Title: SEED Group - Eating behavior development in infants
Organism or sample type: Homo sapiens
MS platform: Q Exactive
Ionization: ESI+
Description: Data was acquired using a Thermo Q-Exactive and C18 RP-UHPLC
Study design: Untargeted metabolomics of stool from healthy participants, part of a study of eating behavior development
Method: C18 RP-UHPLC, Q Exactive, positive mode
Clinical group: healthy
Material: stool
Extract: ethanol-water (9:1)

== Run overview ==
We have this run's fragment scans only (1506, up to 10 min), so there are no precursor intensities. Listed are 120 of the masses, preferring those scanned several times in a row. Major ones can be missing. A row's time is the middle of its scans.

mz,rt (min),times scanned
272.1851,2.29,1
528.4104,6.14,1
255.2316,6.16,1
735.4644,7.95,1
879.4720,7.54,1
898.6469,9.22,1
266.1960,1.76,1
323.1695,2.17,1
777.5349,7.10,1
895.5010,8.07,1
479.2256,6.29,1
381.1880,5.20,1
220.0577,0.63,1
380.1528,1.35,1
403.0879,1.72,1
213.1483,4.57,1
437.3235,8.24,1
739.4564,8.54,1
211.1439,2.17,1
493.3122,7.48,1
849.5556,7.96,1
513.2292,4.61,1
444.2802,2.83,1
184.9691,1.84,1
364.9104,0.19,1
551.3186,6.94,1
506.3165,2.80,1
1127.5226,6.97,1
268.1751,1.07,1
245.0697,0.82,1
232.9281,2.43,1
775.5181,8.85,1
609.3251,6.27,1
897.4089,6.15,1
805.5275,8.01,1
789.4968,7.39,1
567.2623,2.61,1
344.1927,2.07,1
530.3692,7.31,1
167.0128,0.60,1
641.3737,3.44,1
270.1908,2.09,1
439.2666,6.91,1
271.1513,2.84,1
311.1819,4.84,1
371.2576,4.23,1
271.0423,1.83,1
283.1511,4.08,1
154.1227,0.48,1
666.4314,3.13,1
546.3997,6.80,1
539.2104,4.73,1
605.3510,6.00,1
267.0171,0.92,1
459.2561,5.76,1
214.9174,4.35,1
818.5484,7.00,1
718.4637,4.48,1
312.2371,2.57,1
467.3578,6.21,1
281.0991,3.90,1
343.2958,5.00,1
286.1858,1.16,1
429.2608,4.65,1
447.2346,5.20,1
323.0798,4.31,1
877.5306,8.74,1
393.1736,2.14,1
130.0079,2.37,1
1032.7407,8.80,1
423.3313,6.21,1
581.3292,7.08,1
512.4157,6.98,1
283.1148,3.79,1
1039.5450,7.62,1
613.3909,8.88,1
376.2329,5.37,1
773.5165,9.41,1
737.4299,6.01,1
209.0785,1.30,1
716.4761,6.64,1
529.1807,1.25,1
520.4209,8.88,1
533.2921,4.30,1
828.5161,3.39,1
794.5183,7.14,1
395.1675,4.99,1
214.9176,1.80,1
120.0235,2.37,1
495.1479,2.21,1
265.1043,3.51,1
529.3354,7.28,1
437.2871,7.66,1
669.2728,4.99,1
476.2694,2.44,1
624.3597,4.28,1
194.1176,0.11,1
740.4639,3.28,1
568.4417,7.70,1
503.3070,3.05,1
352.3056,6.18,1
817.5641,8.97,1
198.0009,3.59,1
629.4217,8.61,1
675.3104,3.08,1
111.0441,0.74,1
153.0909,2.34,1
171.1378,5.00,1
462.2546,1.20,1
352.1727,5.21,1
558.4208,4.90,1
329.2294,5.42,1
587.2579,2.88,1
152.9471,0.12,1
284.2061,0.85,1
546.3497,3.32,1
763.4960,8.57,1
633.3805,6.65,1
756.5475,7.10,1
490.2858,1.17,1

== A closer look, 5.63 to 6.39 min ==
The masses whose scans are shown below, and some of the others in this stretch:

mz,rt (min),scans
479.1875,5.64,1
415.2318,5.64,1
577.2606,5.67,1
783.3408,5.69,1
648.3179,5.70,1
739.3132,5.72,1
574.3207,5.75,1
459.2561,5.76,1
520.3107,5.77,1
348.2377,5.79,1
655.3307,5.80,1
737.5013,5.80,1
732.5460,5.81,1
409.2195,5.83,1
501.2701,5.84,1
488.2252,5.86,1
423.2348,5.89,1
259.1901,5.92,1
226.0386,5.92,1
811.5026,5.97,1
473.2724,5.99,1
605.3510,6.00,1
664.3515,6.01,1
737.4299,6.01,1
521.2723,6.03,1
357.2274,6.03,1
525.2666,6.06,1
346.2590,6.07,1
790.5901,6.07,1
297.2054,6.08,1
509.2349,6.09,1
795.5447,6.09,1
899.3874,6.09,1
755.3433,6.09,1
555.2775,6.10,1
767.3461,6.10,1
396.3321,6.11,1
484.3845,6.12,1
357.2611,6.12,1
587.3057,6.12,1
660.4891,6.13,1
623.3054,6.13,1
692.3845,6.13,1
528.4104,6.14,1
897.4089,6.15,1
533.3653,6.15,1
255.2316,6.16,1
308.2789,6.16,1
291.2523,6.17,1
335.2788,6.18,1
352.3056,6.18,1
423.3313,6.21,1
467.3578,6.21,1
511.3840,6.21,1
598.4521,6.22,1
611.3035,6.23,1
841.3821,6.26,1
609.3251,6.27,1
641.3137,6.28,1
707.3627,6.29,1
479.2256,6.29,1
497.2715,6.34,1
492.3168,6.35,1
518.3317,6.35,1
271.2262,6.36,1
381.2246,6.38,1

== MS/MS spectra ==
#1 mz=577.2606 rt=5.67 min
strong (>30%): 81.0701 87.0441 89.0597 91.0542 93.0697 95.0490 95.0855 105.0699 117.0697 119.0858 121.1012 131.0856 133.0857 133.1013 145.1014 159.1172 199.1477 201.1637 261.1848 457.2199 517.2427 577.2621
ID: Ion C28H42NaO11+, likely [M+Na]+ of C28H42O11; structure open. (p = 0.91).
Assigned peaks:
  81.0701 C6H9+
  87.0441 C4H7O2+
  89.0597 C4H9O2+
  91.0542 C7H7+
  93.0697 C7H9+
  95.0490 C6H7O+
  95.0855 C7H11+
  105.0699 C8H9+
  117.0697 C9H9+
  119.0858 C9H11+
  121.1012 C9H13+
  131.0856 C10H11+
  145.1014 C11H13+
  159.1172 C12H15+
  199.1477 C15H19+
  201.1637 C15H21+
  261.1848 C17H25O2+
  457.2199 C24H34NaO7+
  577.2621 C28H42NaO11+ (precursor)

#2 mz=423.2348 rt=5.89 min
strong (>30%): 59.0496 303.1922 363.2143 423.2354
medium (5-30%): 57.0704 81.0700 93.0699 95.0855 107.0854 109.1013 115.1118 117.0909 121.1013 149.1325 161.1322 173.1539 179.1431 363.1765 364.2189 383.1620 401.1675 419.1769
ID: Ion C21H36NaO7+, likely [M+Na]+ of C21H36O7; structure open. (p = 0.92).
Assigned peaks:
  57.0704 C4H9+
  59.0496 C3H7O+
  81.0700 C6H9+
  93.0699 C7H9+
  95.0855 C7H11+
  107.0854 C8H11+
  109.1013 C8H13+
  115.1118 C7H15O+
  117.0909 C6H13O2+
  121.1013 C9H13+
  149.1325 C11H17+
  161.1322 C12H17+
  173.1539 C10H21O2+
  179.1431 C12H19O+
  303.1922 C17H28NaO3+
  363.1765 C18H28NaO6+ (loss of C3H8O)
  363.2143 C19H32NaO5+ (loss of C2H4O2)
  423.2354 C21H36NaO7+ (precursor)

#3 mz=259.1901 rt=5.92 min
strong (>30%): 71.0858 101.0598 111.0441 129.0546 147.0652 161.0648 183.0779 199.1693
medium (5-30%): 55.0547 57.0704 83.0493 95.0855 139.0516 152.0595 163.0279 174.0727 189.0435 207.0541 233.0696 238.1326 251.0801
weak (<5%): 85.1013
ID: Ion C14H27O4+, likely [M+H]+ of C14H26O4; structure open. (p = 0.96).
Assigned peaks:
  55.0547 C4H7+
  57.0704 C4H9+
  71.0858 C5H11+
  83.0493 C5H7O+
  85.1013 C6H13+
  95.0855 C7H11+
  101.0598 C5H9O2+
  111.0441 C6H7O2+
  129.0546 C6H9O3+
  147.0652 C6H11O4+
  199.1693 C12H23O2+ (loss of C2H4O2)

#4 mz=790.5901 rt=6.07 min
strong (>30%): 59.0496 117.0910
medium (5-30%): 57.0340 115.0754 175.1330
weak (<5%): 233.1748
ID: Likely CC(O)COC(C)COC(C)COC(C)COC(C)COC(C)COC(C)COC(C)COC(C)COC(C)COC(C)COC(C)COC(C)CO (C39H80O14, [M+NH4]+). (p = 0.77). Class: Organooxygen compounds.
Possible structures for C39H80O14 [M+NH4]+ (probability):
  CC(O)COC(C)COC(C)COC(C)COC(C)COC(C)COC(C)COC(C)COC(C)COC(C)COC(C)COC(C)COC(C)CO, p=77%
  none of these, p=23%
Assigned peaks:
  57.0340 C3H5O+
  59.0496 C3H7O+
  115.0754 C6H11O2+
  117.0910 C6H13O2+
  175.1330 C9H19O3+
  233.1748 C12H25O4+

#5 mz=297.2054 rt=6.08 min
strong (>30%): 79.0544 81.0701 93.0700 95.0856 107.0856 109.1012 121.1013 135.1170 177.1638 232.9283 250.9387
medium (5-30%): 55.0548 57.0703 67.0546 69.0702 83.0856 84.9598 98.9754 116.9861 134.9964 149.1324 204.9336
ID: Tentative formulas, best first: C17H29O4+, score 0.53. The first would be C17H28O4 as [M+H]+. Under C17H29O4+: assigned product ions: 177.1638 C13H21+, 149.1324 C11H17+, 135.1170 C10H15+, 121.1013 C9H13+, 109.1012 C8H13+, 107.0856 C8H11+, 95.0856 C7H11+, 93.0700 C7H9+, 83.0856 C6H11+, 81.0701 C6H9+, 79.0544 C6H7+, 69.0702 C5H9+, 67.0546 C5H7+, 57.0703 C4H9+, 55.0548 C4H7+. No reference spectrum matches.

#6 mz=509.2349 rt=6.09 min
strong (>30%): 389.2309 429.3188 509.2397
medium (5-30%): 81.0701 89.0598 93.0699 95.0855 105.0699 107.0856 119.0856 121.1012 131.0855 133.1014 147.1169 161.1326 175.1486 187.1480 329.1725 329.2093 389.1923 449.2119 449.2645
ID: Ion C24H38NaO10+, likely [M+Na]+ of C24H38O10; structure open. (p = 0.83).
Assigned peaks:
  81.0701 C6H9+
  89.0598 C4H9O2+
  93.0699 C7H9+
  95.0855 C7H11+
  105.0699 C8H9+
  107.0856 C8H11+
  119.0856 C9H11+
  121.1012 C9H13+
  131.0855 C10H11+
  147.1169 C11H15+
  161.1326 C12H17+
  175.1486 C13H19+
  187.1480 C14H19+
  329.1725 C18H26NaO4+
  329.2093 C19H30NaO3+
  389.1923 C20H30NaO6+
  509.2397 C24H38NaO10+ (precursor)

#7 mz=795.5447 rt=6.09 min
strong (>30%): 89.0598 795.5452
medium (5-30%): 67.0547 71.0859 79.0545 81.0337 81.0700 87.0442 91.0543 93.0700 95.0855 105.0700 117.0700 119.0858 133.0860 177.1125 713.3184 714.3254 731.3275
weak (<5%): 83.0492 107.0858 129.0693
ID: Elutes with scan 4, and together they fit one molecule, C39H80O14, as [M+NH4]+ there and [M+Na]+ here. Likely CC(O)COC(C)COC(C)COC(C)COC(C)COC(C)COC(C)COC(C)COC(C)COC(C)COC(C)COC(C)COC(C)CO (C39H80O14, [M+Na]+). (p = 0.72). Class: Organooxygen compounds. This ion alone may not settle the call.
Assigned peaks:
  67.0547 C5H7+
  71.0859 C5H11+
  79.0545 C6H7+
  81.0337 C5H5O+
  81.0700 C6H9+
  83.0492 C5H7O+
  87.0442 C4H7O2+
  89.0598 C4H9O2+
  91.0543 C7H7+
  93.0700 C7H9+
  95.0855 C7H11+
  105.0700 C8H9+
  107.0858 C8H11+
  117.0700 C9H9+
  119.0858 C9H11+
  129.0693 C10H9+
  177.1125 C8H17O4+
  795.5452 C39H80NaO14+ (precursor)

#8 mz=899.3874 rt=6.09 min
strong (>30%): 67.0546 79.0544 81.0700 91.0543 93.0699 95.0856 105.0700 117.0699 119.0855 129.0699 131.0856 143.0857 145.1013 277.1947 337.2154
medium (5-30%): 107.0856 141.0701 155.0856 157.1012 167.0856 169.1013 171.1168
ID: Fragments with one fitting formula: 171.1168 C13H15+, 169.1013 C13H13+, 157.1012 C12H13+, 155.0856 C12H11+, 145.1013 C11H13+, 143.0857 C11H11+, 141.0701 C11H9+, 131.0856 C10H11+, 129.0699 C10H9+, 119.0855 C9H11+, 117.0699 C9H9+, 107.0856 C8H11+, 105.0700 C8H9+, 95.0856 C7H11+, 93.0699 C7H9+, 91.0543 C7H7+, 81.0700 C6H9+, 79.0544 C6H7+, 67.0546 C5H7+. Commonly read as 91.0543 (benzyl or tropylium), though other structures fit. No formula scored well. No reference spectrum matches.

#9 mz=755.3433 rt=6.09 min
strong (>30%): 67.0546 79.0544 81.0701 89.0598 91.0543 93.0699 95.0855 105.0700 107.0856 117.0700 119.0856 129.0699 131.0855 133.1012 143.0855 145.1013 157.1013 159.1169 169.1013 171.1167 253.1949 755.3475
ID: Fragments with one fitting formula: 171.1167 C13H15+, 169.1013 C13H13+, 159.1169 C12H15+, 157.1013 C12H13+, 145.1013 C11H13+, 143.0855 C11H11+, 131.0855 C10H11+, 129.0699 C10H9+, 119.0856 C9H11+, 117.0700 C9H9+, 107.0856 C8H11+, 105.0700 C8H9+, 95.0855 C7H11+, 93.0699 C7H9+, 91.0543 C7H7+, 89.0598 C4H9O2+, 81.0701 C6H9+, 79.0544 C6H7+, 67.0546 C5H7+. Commonly read as 91.0543 (benzyl or tropylium), 89.0598 (polyethylene glycol unit), though other structures fit. Tentative formulas, best first: C44H51O11+, score 0.42. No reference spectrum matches.

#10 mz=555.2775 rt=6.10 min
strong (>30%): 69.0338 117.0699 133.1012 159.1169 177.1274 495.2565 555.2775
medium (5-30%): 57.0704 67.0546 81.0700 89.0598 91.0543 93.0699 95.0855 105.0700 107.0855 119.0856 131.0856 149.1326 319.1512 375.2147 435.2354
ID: Ion formula probably C26H44NaO11+. This ion alone may not settle the call. (p = 0.89).
Assigned peaks:
  57.0704 C4H9+
  67.0546 C5H7+
  69.0338 C4H5O+
  81.0700 C6H9+
  89.0598 C4H9O2+
  91.0543 C7H7+
  93.0699 C7H9+
  95.0855 C7H11+
  105.0700 C8H9+
  107.0855 C8H11+
  117.0699 C9H9+
  119.0856 C9H11+
  131.0856 C10H11+
  149.1326 C11H17+
  159.1169 C12H15+
  177.1274 C12H17O+
  319.1512 C16H24NaO5+
  375.2147 C20H32NaO5+
  435.2354 C22H36NaO7+
  495.2565 C24H40NaO9+ (loss of C2H4O2)
  555.2775 C26H44NaO11+ (precursor)

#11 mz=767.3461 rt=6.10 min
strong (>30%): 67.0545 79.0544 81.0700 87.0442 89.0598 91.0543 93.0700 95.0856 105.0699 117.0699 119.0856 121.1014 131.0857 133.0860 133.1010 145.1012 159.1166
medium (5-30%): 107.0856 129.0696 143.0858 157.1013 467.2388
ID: Ion formula probably C36H56NaO16+. This ion alone may not settle the call. (p = 0.72).
Assigned peaks:
  67.0545 C5H7+
  79.0544 C6H7+
  81.0700 C6H9+
  87.0442 C4H7O2+
  89.0598 C4H9O2+
  91.0543 C7H7+
  93.0700 C7H9+
  95.0856 C7H11+
  105.0699 C8H9+
  107.0856 C8H11+
  117.0699 C9H9+
  119.0856 C9H11+
  121.1014 C9H13+
  129.0696 C10H9+
  131.0857 C10H11+
  143.0858 C11H11+
  145.1012 C11H13+
  157.1013 C12H13+
  159.1166 C12H15+
  467.2388 C26H36NaO6+

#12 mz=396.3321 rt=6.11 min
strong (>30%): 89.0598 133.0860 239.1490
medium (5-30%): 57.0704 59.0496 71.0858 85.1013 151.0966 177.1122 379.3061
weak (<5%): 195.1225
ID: Tentatively 2-[2-[2-[2-(2-decoxyethoxy)ethoxy]ethoxy]ethoxy]ethanol, CCCCCCCCCCOCCOCCOCCOCCOCCO or a related isomer (C20H42O6, [M+NH4]+). (p = 0.52). Class: Organooxygen compounds.
Assigned peaks:
  57.0704 C4H9+
  59.0496 C3H7O+
  71.0858 C5H11+
  85.1013 C6H13+
  89.0598 C4H9O2+
  151.0966 C6H15O4+
  177.1122 C8H17O4+
  195.1225 C8H19O5+
  239.1490 C10H23O6+
  379.3061 C20H43O6+ (loss of NH3)

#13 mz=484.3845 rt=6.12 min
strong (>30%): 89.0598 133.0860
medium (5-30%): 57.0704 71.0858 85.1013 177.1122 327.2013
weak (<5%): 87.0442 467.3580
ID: Tentatively CCCCCCCCCCOCCOCCOCCOCCOCCOCCOCCO or a related isomer (C24H50O8, [M+NH4]+). (p = 0.68). Class: Organooxygen compounds.
Assigned peaks:
  57.0704 C4H9+
  71.0858 C5H11+
  85.1013 C6H13+
  87.0442 C4H7O2+
  89.0598 C4H9O2+
  177.1122 C8H17O4+
  327.2013 C14H31O8+
  467.3580 C24H51O8+ (loss of NH3)

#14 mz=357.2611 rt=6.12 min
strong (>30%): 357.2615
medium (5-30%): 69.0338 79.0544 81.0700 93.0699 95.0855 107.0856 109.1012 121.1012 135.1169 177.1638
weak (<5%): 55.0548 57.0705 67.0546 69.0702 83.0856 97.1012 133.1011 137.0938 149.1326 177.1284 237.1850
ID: Tentatively 2-[2-[2-(2-decoxyethoxy)ethoxy]ethoxy]ethanol, CCCCCCCCCCOCCOCCOCCOCCO or a related isomer (C18H38O5, [M+Na]+). (p = 0.61). Class: Organooxygen compounds. This ion alone may not settle the call.
Assigned peaks:
  55.0548 C4H7+
  57.0705 C4H9+
  67.0546 C5H7+
  69.0338 C4H5O+
  69.0702 C5H9+
  79.0544 C6H7+
  81.0700 C6H9+
  83.0856 C6H11+
  93.0699 C7H9+
  95.0855 C7H11+
  97.1012 C7H13+
  107.0856 C8H11+
  109.1012 C8H13+
  121.1012 C9H13+
  135.1169 C10H15+
  137.0938 C7H14NaO+
  149.1326 C11H17+
  177.1284 C12H17O+
  177.1638 C13H21+
  237.1850 C15H25O2+
  357.2615 C18H38NaO5+ (precursor)

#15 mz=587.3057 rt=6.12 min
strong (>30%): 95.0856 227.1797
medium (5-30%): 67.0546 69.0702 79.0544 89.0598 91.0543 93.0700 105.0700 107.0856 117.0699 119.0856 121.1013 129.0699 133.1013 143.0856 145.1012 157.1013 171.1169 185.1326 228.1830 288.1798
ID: Ion formula probably C29H47O12+. (p = 0.59).
Assigned peaks:
  67.0546 C5H7+
  69.0702 C5H9+
  79.0544 C6H7+
  89.0598 C4H9O2+
  91.0543 C7H7+
  93.0700 C7H9+
  95.0856 C7H11+
  105.0700 C8H9+
  107.0856 C8H11+
  117.0699 C9H9+
  119.0856 C9H11+
  121.1013 C9H13+
  129.0699 C10H9+
  143.0856 C11H11+
  145.1012 C11H13+
  157.1013 C12H13+
  171.1169 C13H15+
  185.1326 C14H17+
  227.1797 C17H23+

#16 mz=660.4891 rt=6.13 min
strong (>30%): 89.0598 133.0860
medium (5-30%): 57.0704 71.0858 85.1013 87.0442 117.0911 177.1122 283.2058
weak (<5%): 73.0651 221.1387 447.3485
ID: Tentatively CCCCCCCCCCOCCOCCOCCOCCOCCOCCOCCOCCOCCOCCOCCO or a related isomer (C32H66O12, [M+NH4]+). (p = 0.60). Class: Organooxygen compounds.
Assigned peaks:
  57.0704 C4H9+
  71.0858 C5H11+
  73.0651 C4H9O+
  85.1013 C6H13+
  87.0442 C4H7O2+
  89.0598 C4H9O2+
  117.0911 C6H13O2+
  177.1122 C8H17O4+
  221.1387 C10H21O5+
  283.2058 C20H27O+

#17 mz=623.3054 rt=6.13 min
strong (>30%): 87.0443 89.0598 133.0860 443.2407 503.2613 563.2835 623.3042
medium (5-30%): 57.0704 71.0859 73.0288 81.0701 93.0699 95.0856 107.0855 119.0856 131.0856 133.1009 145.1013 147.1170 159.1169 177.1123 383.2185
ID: Losses from the precursor: C2H4O2 to 563.2835, C6H12O6 to 443.2407. Fragments with one fitting formula: 159.1169 C12H15+, 147.1170 C11H15+, 145.1013 C11H13+, 131.0856 C10H11+, 119.0856 C9H11+, 107.0855 C8H11+, 95.0856 C7H11+, 93.0699 C7H9+, 89.0598 C4H9O2+, 87.0443 C4H7O2+, 81.0701 C6H9+, 73.0288 C3H5O2+, 71.0859 C5H11+, 57.0704 C4H9+. Commonly read as 89.0598 (polyethylene glycol unit), though other structures fit. Tentative formulas, best first: C30H48NaO12+, score 0.09. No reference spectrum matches.

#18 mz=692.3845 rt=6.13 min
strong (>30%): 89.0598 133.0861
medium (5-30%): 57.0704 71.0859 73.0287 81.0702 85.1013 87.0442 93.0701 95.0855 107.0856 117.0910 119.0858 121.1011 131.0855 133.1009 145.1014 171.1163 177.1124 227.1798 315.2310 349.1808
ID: Tentative formulas, best first: C33H58NO14+, score 0.63. The first would be C33H54O14 as [M+NH4]+. Under C33H58NO14+: fragments: 349.1808 C23H25O3+, 315.2310 C21H31O2+, 227.1798 C17H23+, 177.1124 C8H17O4+, 171.1163 C13H15+, 145.1014 C11H13+, 131.0855 C10H11+, 121.1011 C9H13+, 119.0858 C9H11+, 117.0910 C6H13O2+, 107.0856 C8H11+, 95.0855 C7H11+, 93.0701 C7H9+, 89.0598 C4H9O2+, 87.0442 C4H7O2+, 85.1013 C6H13+, 81.0702 C6H9+, 73.0287 C3H5O2+, 71.0859 C5H11+, 57.0704 C4H9+. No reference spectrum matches.

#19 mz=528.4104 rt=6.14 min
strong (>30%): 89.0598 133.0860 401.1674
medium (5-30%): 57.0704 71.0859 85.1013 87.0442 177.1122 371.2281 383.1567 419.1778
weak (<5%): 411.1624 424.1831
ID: Tentatively CCCCCCCCCCOCCOCCOCCOCCOCCOCCOCCOCCO or a related isomer (C26H54O9, [M+NH4]+). (p = 0.68).
Assigned peaks:
  57.0704 C4H9+
  71.0859 C5H11+
  85.1013 C6H13+
  87.0442 C4H7O2+
  89.0598 C4H9O2+
  177.1122 C8H17O4+
  371.2281 C16H35O9+

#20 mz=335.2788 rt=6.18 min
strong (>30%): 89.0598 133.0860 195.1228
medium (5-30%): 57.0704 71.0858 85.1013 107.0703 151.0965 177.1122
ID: Comes out with scan 14, and together they fit one molecule, C18H38O5, as [M+Na]+ there and [M+H]+ here. Tentatively 2-[2-[2-(2-decoxyethoxy)ethoxy]ethoxy]ethanol, CCCCCCCCCCOCCOCCOCCOCCO or a related isomer (C18H38O5, [M+H]+). (p = 0.70).
Assigned peaks:
  57.0704 C4H9+
  71.0858 C5H11+
  85.1013 C6H13+
  107.0703 C4H11O3+
  151.0965 C6H15O4+
  195.1228 C8H19O5+

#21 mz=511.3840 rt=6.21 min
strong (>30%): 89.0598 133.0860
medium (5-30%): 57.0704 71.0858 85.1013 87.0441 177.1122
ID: Comes out with scan 19, and together they fit one molecule, C26H54O9, as [M+NH4]+ there and [M+H]+ here. Tentatively CCCCCCCCCCOCCOCCOCCOCCOCCOCCOCCOCCO or a related isomer (C26H54O9, [M+H]+). (p = 0.62). Class: Organooxygen compounds.
Assigned peaks:
  57.0704 C4H9+
  71.0858 C5H11+
  85.1013 C6H13+
  87.0441 C4H7O2+
  89.0598 C4H9O2+
  177.1122 C8H17O4+

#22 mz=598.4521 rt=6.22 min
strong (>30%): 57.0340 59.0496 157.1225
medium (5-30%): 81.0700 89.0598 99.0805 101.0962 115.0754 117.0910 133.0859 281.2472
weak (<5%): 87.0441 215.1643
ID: Ion C30H64NO10+, likely [M+NH4]+ of C30H60O10; structure open. (p = 0.93). Class: Organooxygen compounds.
Possible structures for C30H60O10 [M+NH4]+ (probability):
  C=CCOCC(C)OCC(C)OCC(C)OCC(C)OCC(C)OCC(C)OCC(C)OCC(C)OCC(C)O (in silico), p=18%
  C=CCOC(C)COC(C)COC(C)COC(C)COC(C)COC(C)COC(C)COC(C)COC(C)CO (in silico), p=5%
  none of these, p=77%
Assigned peaks:
  57.0340 C3H5O+
  59.0496 C3H7O+
  81.0700 C6H9+
  87.0441 C4H7O2+
  89.0598 C4H9O2+
  99.0805 C6H11O+
  101.0962 C6H13O+
  115.0754 C6H11O2+
  117.0910 C6H13O2+
  157.1225 C9H17O2+
  215.1643 C12H23O3+
  281.2472 C18H33O2+

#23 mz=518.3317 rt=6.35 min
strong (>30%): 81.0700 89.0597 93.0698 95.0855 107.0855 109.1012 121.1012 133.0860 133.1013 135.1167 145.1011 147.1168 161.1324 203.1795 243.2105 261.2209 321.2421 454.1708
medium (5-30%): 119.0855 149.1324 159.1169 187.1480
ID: Ion C26H48NO9+, likely [M+NH4]+ of C26H44O9; structure open. (p = 0.93).
Assigned peaks:
  81.0700 C6H9+
  89.0597 C4H9O2+
  93.0698 C7H9+
  95.0855 C7H11+
  107.0855 C8H11+
  109.1012 C8H13+
  119.0855 C9H11+
  121.1012 C9H13+
  135.1167 C10H15+
  145.1011 C11H13+
  147.1168 C11H15+
  149.1324 C11H17+
  159.1169 C12H15+
  161.1324 C12H17+
  187.1480 C14H19+
  203.1795 C15H23+
  243.2105 C18H27+
  261.2209 C18H29O+
  321.2421 C20H33O3+

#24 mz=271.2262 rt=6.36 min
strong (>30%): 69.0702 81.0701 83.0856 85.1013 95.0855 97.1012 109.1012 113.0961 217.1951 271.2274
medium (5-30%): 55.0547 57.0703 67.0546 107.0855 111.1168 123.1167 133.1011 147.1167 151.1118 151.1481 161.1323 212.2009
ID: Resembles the [M+H-H2O]+ spectrum of FA 18:1;O2 (m/z 297.2424); the precursor differs by -C2H2. 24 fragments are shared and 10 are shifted. Ion formula C16H31O3+. The link is tentative.
Assigned peaks:
  55.0547 C4H7+
  57.0703 C4H9+
  67.0546 C5H7+
  69.0702 C5H9+
  81.0701 C6H9+
  83.0856 C6H11+
  85.1013 C6H13+
  95.0855 C7H11+
  97.1012 C7H13+
  107.0855 C8H11+
  109.1012 C8H13+
  111.1168 C8H15+
  113.0961 C7H13O+
  123.1167 C9H15+
  147.1167 C11H15+
  151.1481 C11H19+
  217.1951 C16H25+ (loss of 3 H2O)
  271.2274 C16H31O3+ (precursor)

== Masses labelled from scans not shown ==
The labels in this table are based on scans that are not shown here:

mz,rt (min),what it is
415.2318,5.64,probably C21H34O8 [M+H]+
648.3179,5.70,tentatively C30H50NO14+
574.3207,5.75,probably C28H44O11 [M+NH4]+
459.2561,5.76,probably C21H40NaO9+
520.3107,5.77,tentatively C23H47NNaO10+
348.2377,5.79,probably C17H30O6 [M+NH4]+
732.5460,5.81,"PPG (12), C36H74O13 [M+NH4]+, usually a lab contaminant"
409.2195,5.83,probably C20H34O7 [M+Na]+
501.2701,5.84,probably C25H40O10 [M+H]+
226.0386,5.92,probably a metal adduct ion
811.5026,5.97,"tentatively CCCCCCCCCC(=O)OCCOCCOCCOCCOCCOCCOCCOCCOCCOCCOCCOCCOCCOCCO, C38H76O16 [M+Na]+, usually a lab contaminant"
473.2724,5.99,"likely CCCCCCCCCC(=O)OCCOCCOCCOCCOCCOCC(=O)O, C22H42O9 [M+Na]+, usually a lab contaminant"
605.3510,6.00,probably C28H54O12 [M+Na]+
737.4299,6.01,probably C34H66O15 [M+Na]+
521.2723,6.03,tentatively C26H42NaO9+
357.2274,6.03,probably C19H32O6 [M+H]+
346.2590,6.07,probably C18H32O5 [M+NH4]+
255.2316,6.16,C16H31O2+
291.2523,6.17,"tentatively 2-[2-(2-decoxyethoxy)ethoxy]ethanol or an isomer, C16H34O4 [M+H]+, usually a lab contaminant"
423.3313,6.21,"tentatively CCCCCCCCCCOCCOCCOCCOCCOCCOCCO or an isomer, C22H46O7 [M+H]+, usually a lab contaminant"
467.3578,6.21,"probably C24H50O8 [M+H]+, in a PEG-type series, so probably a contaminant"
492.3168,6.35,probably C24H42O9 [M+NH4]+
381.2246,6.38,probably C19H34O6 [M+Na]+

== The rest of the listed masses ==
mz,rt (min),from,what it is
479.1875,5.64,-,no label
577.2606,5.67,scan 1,probably C28H42O11 [M+Na]+
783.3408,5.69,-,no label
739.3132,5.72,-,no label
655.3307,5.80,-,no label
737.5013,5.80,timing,"probably [M+Na]+ of the molecule that gives 732.5460 (PPG (12)), usually a lab contaminant"
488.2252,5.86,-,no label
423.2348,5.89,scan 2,probably C21H36O7 [M+Na]+
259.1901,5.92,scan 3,probably C14H26O4 [M+H]+
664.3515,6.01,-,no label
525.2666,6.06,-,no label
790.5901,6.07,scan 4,"likely CC(O)COC(C)COC(C)COC(C)COC(C)COC(C)COC(C)COC(C)COC(C)COC(C)COC(C)COC(C)COC(C)CO, C39H80O14 [M+NH4]+, usually a lab contaminant"
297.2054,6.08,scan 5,no label
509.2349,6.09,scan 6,probably C24H38O10 [M+Na]+
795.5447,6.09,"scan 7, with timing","probably [M+Na]+ of the molecule that gives 790.5901 (C39H80O14), usually a lab contaminant"
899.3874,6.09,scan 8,no label
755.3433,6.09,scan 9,no label
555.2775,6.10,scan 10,tentatively C26H44NaO11+
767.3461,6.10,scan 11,tentatively C36H56NaO16+
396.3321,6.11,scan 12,"tentatively 2-[2-[2-[2-(2-decoxyethoxy)ethoxy]ethoxy]ethoxy]ethanol or an isomer, C20H42O6 [M+NH4]+, usually a lab contaminant"
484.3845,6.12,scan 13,"tentatively CCCCCCCCCCOCCOCCOCCOCCOCCOCCOCCO or an isomer, C24H50O8 [M+NH4]+, usually a lab contaminant"
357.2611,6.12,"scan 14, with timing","probably [M+Na]+ of the molecule that gives 335.2788 (C18H38O5), usually a lab contaminant"
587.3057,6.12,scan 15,tentatively C29H47O12+
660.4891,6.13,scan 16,"tentatively CCCCCCCCCCOCCOCCOCCOCCOCCOCCOCCOCCOCCOCCOCCO or an isomer, C32H66O12 [M+NH4]+, usually a lab contaminant"
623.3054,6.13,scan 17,no label
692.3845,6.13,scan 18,no label
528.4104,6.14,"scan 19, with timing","probably [M+NH4]+ of the molecule that gives 511.3840 (tentatively CCCCCCCCCCOCCOCCOCCOCCOCCOCCOCCOCCO or an isomer), usually a lab contaminant"
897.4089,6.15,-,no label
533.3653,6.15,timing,"probably [M+Na]+ of the molecule that gives 511.3840 (tentatively CCCCCCCCCCOCCOCCOCCOCCOCCOCCOCCOCCO or an isomer), usually a lab contaminant"
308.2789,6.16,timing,"probably [M+NH4]+ of the molecule that gives 291.2523 (tentatively 2-[2-(2-decoxyethoxy)ethoxy]ethanol or an isomer), usually a lab contaminant"
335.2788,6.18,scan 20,"tentatively 2-[2-[2-(2-decoxyethoxy)ethoxy]ethoxy]ethanol or an isomer, C18H38O5 [M+H]+, usually a lab contaminant"
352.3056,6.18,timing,"probably [M+NH4]+ of the molecule that gives 335.2788 (C18H38O5), usually a lab contaminant"
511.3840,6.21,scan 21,"tentatively CCCCCCCCCCOCCOCCOCCOCCOCCOCCOCCOCCO or an isomer, C26H54O9 [M+H]+, usually a lab contaminant"
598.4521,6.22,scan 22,probably C30H60O10 [M+NH4]+
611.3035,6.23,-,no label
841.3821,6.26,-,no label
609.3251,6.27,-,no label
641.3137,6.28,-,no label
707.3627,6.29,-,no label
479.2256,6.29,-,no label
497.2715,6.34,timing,probably [M+Na]+ of the molecule that gives 492.3168 (C24H42O9)
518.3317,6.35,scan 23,probably C26H44O9 [M+NH4]+
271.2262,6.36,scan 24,C16H31O3+

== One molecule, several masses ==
- At 5.81 min, 2 masses probably come from one molecule, PPG (12) (C36H74O13), usually a lab contaminant: 732.5460 [M+NH4]+ and 737.5013 [M+Na]+.
- At 6.07 min, 2 masses probably come from one molecule, likely CC(O)COC(C)COC(C)COC(C)COC(C)COC(C)COC(C)COC(C)COC(C)COC(C)COC(C)COC(C)COC(C)CO (C39H80O14), usually a lab contaminant: 790.5901 [M+NH4]+ and 795.5447 [M+Na]+.
- At 6.17 min, 2 masses probably come from one molecule, tentatively 2-[2-(2-decoxyethoxy)ethoxy]ethanol or an isomer (C16H34O4), usually a lab contaminant: 291.2523 [M+H]+ and 308.2789 [M+NH4]+.
- At 6.18 min, 3 masses probably come from one molecule, tentatively 2-[2-[2-(2-decoxyethoxy)ethoxy]ethoxy]ethanol or an isomer (C18H38O5), usually a lab contaminant: 335.2788 [M+H]+, 357.2611 [M+Na]+ and 352.3056 [M+NH4]+.
- At 6.21 min, 3 masses probably come from one molecule, tentatively CCCCCCCCCCOCCOCCOCCOCCOCCOCCOCCOCCO or an isomer (C26H54O9), usually a lab contaminant: 511.3840 [M+H]+, 533.3653 [M+Na]+ and 528.4104 [M+NH4]+.
- At 6.35 min, 2 masses probably come from one molecule, C24H42O9: 492.3168 [M+NH4]+ and 497.2715 [M+Na]+.